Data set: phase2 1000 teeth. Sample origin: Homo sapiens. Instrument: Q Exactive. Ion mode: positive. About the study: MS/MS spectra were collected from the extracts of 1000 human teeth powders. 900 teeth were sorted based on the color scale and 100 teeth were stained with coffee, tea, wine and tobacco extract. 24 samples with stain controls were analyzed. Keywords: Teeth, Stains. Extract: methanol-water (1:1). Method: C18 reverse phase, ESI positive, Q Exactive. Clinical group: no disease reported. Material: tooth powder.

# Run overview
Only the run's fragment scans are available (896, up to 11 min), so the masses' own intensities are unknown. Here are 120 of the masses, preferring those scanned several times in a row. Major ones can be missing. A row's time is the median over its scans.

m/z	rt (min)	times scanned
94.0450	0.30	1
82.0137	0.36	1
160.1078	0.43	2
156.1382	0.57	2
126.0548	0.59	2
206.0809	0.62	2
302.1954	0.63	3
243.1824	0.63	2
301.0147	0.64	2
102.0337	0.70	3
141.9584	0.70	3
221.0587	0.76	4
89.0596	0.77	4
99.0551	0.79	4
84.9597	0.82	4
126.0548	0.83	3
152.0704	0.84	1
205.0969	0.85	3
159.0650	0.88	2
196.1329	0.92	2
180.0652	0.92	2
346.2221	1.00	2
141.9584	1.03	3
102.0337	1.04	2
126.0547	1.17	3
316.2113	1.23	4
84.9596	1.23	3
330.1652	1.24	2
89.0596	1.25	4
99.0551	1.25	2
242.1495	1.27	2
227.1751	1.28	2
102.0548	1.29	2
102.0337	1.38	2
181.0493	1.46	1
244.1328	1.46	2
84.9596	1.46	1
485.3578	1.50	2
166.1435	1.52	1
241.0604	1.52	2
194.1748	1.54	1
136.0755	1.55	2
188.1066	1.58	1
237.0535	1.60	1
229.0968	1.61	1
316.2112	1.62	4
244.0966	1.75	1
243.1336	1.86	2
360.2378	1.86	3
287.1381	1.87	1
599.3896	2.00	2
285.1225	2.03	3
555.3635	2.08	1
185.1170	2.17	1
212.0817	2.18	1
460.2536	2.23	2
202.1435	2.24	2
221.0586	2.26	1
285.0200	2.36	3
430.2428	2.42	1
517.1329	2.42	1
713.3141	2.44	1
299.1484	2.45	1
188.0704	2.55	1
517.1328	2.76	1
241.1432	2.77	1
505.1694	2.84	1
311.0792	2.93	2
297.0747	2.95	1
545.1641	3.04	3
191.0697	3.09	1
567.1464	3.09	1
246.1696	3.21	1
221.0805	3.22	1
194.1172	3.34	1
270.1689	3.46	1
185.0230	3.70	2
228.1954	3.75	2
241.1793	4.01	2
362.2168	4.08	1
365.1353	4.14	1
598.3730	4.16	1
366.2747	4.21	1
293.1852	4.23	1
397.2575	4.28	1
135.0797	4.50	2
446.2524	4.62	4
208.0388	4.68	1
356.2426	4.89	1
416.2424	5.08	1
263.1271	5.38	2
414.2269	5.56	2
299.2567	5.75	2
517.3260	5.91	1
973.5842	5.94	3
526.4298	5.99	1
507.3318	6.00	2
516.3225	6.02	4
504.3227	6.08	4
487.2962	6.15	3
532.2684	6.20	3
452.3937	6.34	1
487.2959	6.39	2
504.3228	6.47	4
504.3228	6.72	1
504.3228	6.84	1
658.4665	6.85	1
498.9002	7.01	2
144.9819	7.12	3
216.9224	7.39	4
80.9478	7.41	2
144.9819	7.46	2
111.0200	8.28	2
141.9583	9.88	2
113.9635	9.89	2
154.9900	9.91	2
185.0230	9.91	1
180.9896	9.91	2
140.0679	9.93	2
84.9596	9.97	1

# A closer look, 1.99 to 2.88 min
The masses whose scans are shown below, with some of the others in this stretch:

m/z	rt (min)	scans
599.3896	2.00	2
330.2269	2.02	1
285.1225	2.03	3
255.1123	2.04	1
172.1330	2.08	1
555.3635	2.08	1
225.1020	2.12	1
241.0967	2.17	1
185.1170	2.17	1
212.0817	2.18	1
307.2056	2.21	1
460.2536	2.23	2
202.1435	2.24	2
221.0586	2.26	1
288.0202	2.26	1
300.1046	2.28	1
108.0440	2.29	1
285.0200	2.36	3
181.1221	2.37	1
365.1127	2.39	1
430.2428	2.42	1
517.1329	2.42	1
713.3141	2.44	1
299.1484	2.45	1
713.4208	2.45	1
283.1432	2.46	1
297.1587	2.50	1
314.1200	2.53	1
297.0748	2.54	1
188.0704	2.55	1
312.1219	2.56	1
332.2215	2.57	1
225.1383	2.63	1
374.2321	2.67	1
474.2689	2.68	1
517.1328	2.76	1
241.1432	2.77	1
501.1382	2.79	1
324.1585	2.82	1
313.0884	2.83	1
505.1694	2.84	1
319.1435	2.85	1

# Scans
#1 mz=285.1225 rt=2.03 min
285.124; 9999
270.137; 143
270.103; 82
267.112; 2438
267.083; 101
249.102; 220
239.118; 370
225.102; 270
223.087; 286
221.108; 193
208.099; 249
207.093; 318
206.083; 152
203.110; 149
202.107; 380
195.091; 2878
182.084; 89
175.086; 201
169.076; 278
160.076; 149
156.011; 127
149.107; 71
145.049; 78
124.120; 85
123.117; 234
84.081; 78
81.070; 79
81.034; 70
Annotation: C16H17N2O3+; most likely C16H16N2O3 as [M+H]+. No structure assigned. (p = 0.92).
Peak assignments:
  285.124 C16H17N2O3+ (precursor)
  267.112 C16H15N2O2+
  249.102 C16H13N2O+
  239.118 C15H15N2O+
  225.102 C14H13N2O+
  223.087 C14H11N2O+
  221.108 C15H13N2+
  195.091 C13H11N2+
  175.086 C10H11N2O+
  169.076 C11H9N2+
  160.076 C10H10NO+
Chance of each structure for C16H16N2O3 [M+H]+:
  5-(9H-pyrido[3,4-b]indol-1-yl)pent-4-ene-1,2,3-triol, OCC(O)C(O)C=Cc1nccc2c1[nH]c1ccccc12 34%
  4-benzo[g]quinoxalin-3-ylbutane-1,2,3-triol, OCC(O)C(O)Cc1cnc2cc3ccccc3cc2n1 20%
  not listed 46%

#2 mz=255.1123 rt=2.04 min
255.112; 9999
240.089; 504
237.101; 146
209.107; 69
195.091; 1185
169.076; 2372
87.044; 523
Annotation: C15H15N2O2+; most likely C15H14N2O2 as [M+H]+. No structure assigned. (p = 0.89).
Peak assignments:
  255.112 C15H15N2O2+ (precursor)
  240.089 C14H12N2O2+•
  237.101 C15H13N2O+
  195.091 C13H11N2+
  169.076 C11H9N2+
  87.044 C4H7O2+
Chance of each structure for C15H14N2O2 [M+H]+:
  3-benzo[g]quinoxalin-3-ylpropane-1,2-diol, OCC(O)Cc1cnc2cc3ccccc3cc2n1 13%
  not listed 87%

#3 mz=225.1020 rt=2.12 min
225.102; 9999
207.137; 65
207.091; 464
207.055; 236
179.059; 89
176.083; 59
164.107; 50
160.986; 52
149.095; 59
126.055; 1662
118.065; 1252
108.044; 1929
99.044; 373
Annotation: The ion is C14H13N2O+. (p = 0.98).
Peak assignments:
  225.102 C14H13N2O+ (precursor)
  207.091 C14H11N2+
  179.059 C12H7N2+
  118.065 C8H8N+
  108.044 C6H6NO+

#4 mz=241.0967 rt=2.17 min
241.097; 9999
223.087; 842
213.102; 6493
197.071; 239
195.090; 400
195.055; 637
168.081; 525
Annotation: C14H13N2O2+; most likely C14H12N2O2 as [M+H]+. No structure assigned. (p = 0.95).
Peak assignments:
  241.097 C14H13N2O2+ (precursor)
  223.087 C14H11N2O+
  213.102 C13H13N2O+
  195.055 C12H7N2O+
  168.081 C12H10N+
Chance of each structure for C14H12N2O2 [M+H]+:
  1-Ethyl-beta-carboline-3-carboxylic acid, CCc1nc(C(=O)O)cc2c1[nH]c1ccccc12 38%
  1,4-dimethyl-5H-pyrido[4,3-b]indole-3-carboxylic acid, Cc1c(C(=O)O)nc(C)c2c1[nH]c1ccccc12 4%
  not listed 58%

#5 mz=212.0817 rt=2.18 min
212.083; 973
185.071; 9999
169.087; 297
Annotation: C12H10N3O+; most likely C12H9N3O as [M+H]+. No structure assigned. (p = 0.74).
Peak assignments:
  212.083 C12H10N3O+ (precursor)
  185.071 C11H9N2O+

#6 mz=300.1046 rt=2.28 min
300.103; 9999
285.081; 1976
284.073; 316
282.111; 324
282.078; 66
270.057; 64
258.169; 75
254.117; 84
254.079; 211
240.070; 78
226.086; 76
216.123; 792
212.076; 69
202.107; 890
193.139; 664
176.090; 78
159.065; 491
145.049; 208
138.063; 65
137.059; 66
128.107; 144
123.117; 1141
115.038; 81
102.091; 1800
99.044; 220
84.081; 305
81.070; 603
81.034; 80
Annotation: By mass alone: 102.091 C5H12NO+, 84.081 C5H10N+, 81.070 C6H9+. Formula candidates: C17H18NO2S+ 0.35; C11H19NNaO7+ 0.32.

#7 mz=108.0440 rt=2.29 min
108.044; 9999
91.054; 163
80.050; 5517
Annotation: The ion is C6H6NO+. Possibly formed in the source. (p = 1.00).
Peak assignments:
  108.044 C6H6NO+ (precursor)
  80.050 C5H6N+

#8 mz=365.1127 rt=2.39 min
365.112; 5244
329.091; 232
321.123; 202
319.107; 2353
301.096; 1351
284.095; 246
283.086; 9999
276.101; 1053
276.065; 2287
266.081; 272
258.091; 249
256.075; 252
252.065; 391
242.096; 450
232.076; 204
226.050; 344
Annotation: C20H17N2O5+; most likely C20H16N2O5 as [M+H]+. No structure assigned. (p = 0.75).
Peak assignments:
  365.112 C20H17N2O5+ (precursor)
  319.107 C19H15N2O3+
  301.096 C19H13N2O2+
  283.086 C19H11N2O+
  276.101 C18H14NO2+
  276.065 C17H10NO3+
  242.096 C18H12N+

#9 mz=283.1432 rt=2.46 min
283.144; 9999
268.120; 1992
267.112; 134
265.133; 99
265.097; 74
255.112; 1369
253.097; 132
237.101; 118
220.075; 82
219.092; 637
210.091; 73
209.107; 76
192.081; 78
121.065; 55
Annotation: C17H19N2O2+; most likely C17H18N2O2 as [M+H]+. No structure assigned. (p = 0.71).
Peak assignments:
  283.144 C17H19N2O2+ (precursor)
  268.120 C16H16N2O2+•
  267.112 C16H15N2O2+
  265.133 C17H17N2O+
  255.112 C15H15N2O2+
  253.097 C15H13N2O2+
  237.101 C15H13N2O+
  220.075 C15H10NO+
  219.092 C15H11N2+

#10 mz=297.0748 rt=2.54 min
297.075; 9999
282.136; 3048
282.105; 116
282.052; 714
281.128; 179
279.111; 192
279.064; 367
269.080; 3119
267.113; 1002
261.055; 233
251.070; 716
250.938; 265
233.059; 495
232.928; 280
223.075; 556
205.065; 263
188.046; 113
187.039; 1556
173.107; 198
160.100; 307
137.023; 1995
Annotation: Best ion formula, uncertain: C17H13O5+. (p = 0.51).
Peak assignments:
  297.075 C17H13O5+ (precursor)
  282.052 C16H10O5+•
  279.064 C17H11O4+
  269.080 C16H13O4+
  261.055 C17H9O3+
  251.070 C16H11O3+
  233.059 C16H9O2+
  223.075 C15H11O2+
  205.065 C15H9O+
  187.039 C11H7O3+
  137.023 C7H5O3+

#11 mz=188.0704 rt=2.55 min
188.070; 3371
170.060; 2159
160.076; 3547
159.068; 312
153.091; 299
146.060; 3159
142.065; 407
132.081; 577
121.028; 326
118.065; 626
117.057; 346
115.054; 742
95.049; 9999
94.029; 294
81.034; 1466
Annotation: The ion is C11H10NO2+. (p = 1.00).
Peak assignments:
  188.070 C11H10NO2+ (precursor)
  170.060 C11H8NO+
  160.076 C10H10NO+
  146.060 C9H8NO+
  142.065 C10H8N+
  132.081 C9H10N+
  118.065 C8H8N+
  115.054 C9H7+
  95.049 C6H7O+
  81.034 C5H5O+

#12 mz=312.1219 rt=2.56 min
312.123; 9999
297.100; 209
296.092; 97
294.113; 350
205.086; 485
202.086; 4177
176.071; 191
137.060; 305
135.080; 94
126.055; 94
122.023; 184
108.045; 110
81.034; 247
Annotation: The ion is C18H18NO4+. (p = 0.95).
Peak assignments:
  312.123 C18H18NO4+ (precursor)
  294.113 C18H16NO3+
  205.086 C12H13O3+
  202.086 C12H12NO2+
  176.071 C10H10NO2+
  137.060 C8H9O2+
  122.023 C6H4NO2+
  81.034 C5H5O+

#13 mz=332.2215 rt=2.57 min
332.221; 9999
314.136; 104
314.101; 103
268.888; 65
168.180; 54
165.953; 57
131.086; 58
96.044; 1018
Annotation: Best ion formula, uncertain: C20H30NO3+. (p = 0.85).
Peak assignments:
  332.221 C20H30NO3+ (precursor)
  131.086 C10H11+
  96.044 C5H6NO+

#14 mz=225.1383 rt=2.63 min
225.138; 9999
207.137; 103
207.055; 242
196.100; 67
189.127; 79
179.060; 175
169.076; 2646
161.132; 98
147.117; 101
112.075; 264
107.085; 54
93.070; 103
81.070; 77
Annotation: C15H17N2+; most likely C15H16N2 as [M+H]+. No structure assigned. (p = 0.75).
Peak assignments:
  225.138 C15H17N2+ (precursor)
  169.076 C11H9N2+

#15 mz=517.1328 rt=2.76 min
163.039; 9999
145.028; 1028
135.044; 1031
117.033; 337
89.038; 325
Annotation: [M+H]+ of C25H24O12: Isochlorogenic acid A, O=C(C=Cc1ccc(O)c(O)c1)OC1CC(O)(C(=O)O)CC(OC(=O)C=Cc2ccc(O)c(O)c2)C1O, or an isomer much like it. (p = 0.95).
Peak assignments:
  163.039 C9H7O3+
  145.028 C9H5O2+
  135.044 C8H7O2+
Chance of each structure for C25H24O12 [M+H]+:
  Isochlorogenic acid A, O=C(C=Cc1ccc(O)c(O)c1)OC1CC(O)(C(=O)O)CC(OC(=O)C=Cc2ccc(O)c(O)c2)C1O 42%
  3,4-di-O-caffeoylquinic acid, O=C(C=Cc1ccc(O)c(O)c1)OC1CC(O)(C(=O)O)CC(O)C1OC(=O)C=Cc1ccc(O)c(O)c1 17%
  Cynarin, O=C(C=Cc1ccc(O)c(O)c1)OC1CC(OC(=O)C=Cc2ccc(O)c(O)c2)(C(=O)O)CC(O)C1O 13%
  1,4-Dicaffeoylquinic acid, O=C(C=Cc1ccc(O)c(O)c1)OC1C(O)CC(OC(=O)C=Cc2ccc(O)c(O)c2)(C(=O)O)CC1O 6%
  not listed 22%

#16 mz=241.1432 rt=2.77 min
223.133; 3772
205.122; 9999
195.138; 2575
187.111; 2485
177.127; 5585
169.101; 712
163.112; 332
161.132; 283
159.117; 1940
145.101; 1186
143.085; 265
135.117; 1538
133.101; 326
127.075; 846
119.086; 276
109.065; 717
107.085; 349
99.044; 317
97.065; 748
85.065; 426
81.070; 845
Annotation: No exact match. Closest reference: 5,8-Dihydroxy-3,5,8-trimethyl-4a,5,6,7,7a,8,9,9a-octahydroazuleno[6,5-b]furan-2(4H)-one, CC1=C2CC3C(CCC3(C)O)C(C)(O)CC2OC1=O ([M+H]+ 267.1591), shifted by -26.0157 (-C2H2). (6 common, 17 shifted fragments) Formula C13H20O4, [M+H]+. The formula is firmer than the structure.
Peak assignments:
  223.133 C13H19O3+
  205.122 C13H17O2+
  187.111 C13H15O+
  177.127 C12H17O+
  169.101 C13H13+
  163.112 C11H15O+
  161.132 C12H17+
  159.117 C12H15+
  145.101 C11H13+
  143.085 C11H11+
  135.117 C10H15+
  133.101 C10H13+
  119.086 C9H11+
  107.085 C8H11+
  99.044 C5H7O2+
  97.065 C6H9O+
  85.065 C5H9O+
  81.070 C6H9+

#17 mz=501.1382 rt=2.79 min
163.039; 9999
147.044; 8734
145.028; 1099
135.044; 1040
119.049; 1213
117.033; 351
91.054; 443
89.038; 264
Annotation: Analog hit: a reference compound | COc1ccc(C=CC(=O)OC2C(O)CC(O)(C(=O)O)CC2OC(=O)C=Cc2ccc(O)c(O)c2)cc1O | [M+H]+ | delta -30.0106 | -CH2O. 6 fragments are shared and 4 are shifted. That gives C25H24O11 ([M+H]+). The formula is firmer than the structure.
Peak assignments:
  163.039 C9H7O3+
  147.044 C9H7O2+
  145.028 C9H5O2+
  135.044 C8H7O2+
  119.049 C8H7O+
  117.033 C8H5O+
  91.054 C7H7+
  89.038 C7H5+

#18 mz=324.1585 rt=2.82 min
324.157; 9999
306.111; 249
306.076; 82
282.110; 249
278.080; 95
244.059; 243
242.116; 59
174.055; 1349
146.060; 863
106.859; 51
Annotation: Formula candidates: C20H22NO3+ 0.63. Under C20H22NO3+: fragments: 174.055 C10H8NO2+, 146.060 C9H8NO+.

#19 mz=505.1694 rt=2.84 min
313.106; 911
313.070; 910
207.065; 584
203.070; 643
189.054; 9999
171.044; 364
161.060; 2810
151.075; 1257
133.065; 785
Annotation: Best ion formula, uncertain: C25H29O11+. (p = 0.86).
Peak assignments:
  313.106 C18H17O5+
  313.070 C17H13O6+
  207.065 C11H11O4+
  203.070 C12H11O3+
  189.054 C11H9O3+
  161.060 C10H9O2+
  151.075 C9H11O2+
  133.065 C9H9O+

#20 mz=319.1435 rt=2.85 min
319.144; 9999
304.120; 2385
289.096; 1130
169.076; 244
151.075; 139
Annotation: The ion is C20H19N2O2+. (p = 1.00).
Peak assignments:
  319.144 C20H19N2O2+ (precursor)
  304.120 C19H16N2O2+•
  289.096 C18H13N2O2+
  169.076 C11H9N2+
  151.075 C9H11O2+

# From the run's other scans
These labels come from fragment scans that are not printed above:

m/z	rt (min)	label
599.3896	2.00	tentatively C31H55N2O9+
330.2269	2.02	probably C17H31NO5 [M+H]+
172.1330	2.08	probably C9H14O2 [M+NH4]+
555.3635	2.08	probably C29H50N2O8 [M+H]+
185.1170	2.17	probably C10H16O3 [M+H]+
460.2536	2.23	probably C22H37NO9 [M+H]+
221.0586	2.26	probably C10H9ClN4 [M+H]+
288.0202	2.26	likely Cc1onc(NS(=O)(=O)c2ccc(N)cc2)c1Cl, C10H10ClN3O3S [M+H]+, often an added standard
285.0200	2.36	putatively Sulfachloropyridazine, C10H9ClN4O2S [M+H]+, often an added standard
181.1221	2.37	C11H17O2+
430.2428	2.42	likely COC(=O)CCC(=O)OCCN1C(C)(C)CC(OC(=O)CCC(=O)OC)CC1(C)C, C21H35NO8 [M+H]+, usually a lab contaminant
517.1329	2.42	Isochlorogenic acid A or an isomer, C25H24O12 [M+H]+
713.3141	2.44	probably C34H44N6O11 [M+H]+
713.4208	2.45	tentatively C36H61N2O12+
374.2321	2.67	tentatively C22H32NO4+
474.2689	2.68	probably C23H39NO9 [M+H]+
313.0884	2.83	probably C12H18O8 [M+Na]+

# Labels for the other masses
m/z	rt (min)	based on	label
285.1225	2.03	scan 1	probably C16H16N2O3 [M+H]+
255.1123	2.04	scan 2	probably C15H14N2O2 [M+H]+
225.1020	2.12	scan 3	C14H13N2O+
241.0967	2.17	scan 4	probably C14H12N2O2 [M+H]+
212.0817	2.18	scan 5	probably C12H9N3O [M+H]+
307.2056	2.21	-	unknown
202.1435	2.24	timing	probably [M+NH4]+ of the molecule that gives 185.1170 (C10H16O3)
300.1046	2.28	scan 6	unknown
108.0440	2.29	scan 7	C6H6NO+
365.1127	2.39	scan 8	probably C20H16N2O5 [M+H]+
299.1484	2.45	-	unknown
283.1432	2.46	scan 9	probably C17H18N2O2 [M+H]+
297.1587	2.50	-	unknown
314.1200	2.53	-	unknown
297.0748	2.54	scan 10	tentatively C17H13O5+
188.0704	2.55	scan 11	C11H10NO2+
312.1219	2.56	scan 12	C18H18NO4+
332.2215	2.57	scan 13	tentatively C20H30NO3+
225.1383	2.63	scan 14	probably C15H16N2 [M+H]+
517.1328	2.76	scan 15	Isochlorogenic acid A or an isomer, C25H24O12 [M+H]+
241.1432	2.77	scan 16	probably C13H20O4 [M+H]+
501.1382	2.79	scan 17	probably C25H24O11 [M+H]+
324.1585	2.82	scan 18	unknown
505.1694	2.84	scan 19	tentatively C25H29O11+
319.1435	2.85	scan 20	C20H19N2O2+

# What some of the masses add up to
- At 2.17 min, 2 masses probably come from one molecule, C10H16O3: 185.1170 [M+H]+ and 202.1435 [M+NH4]+.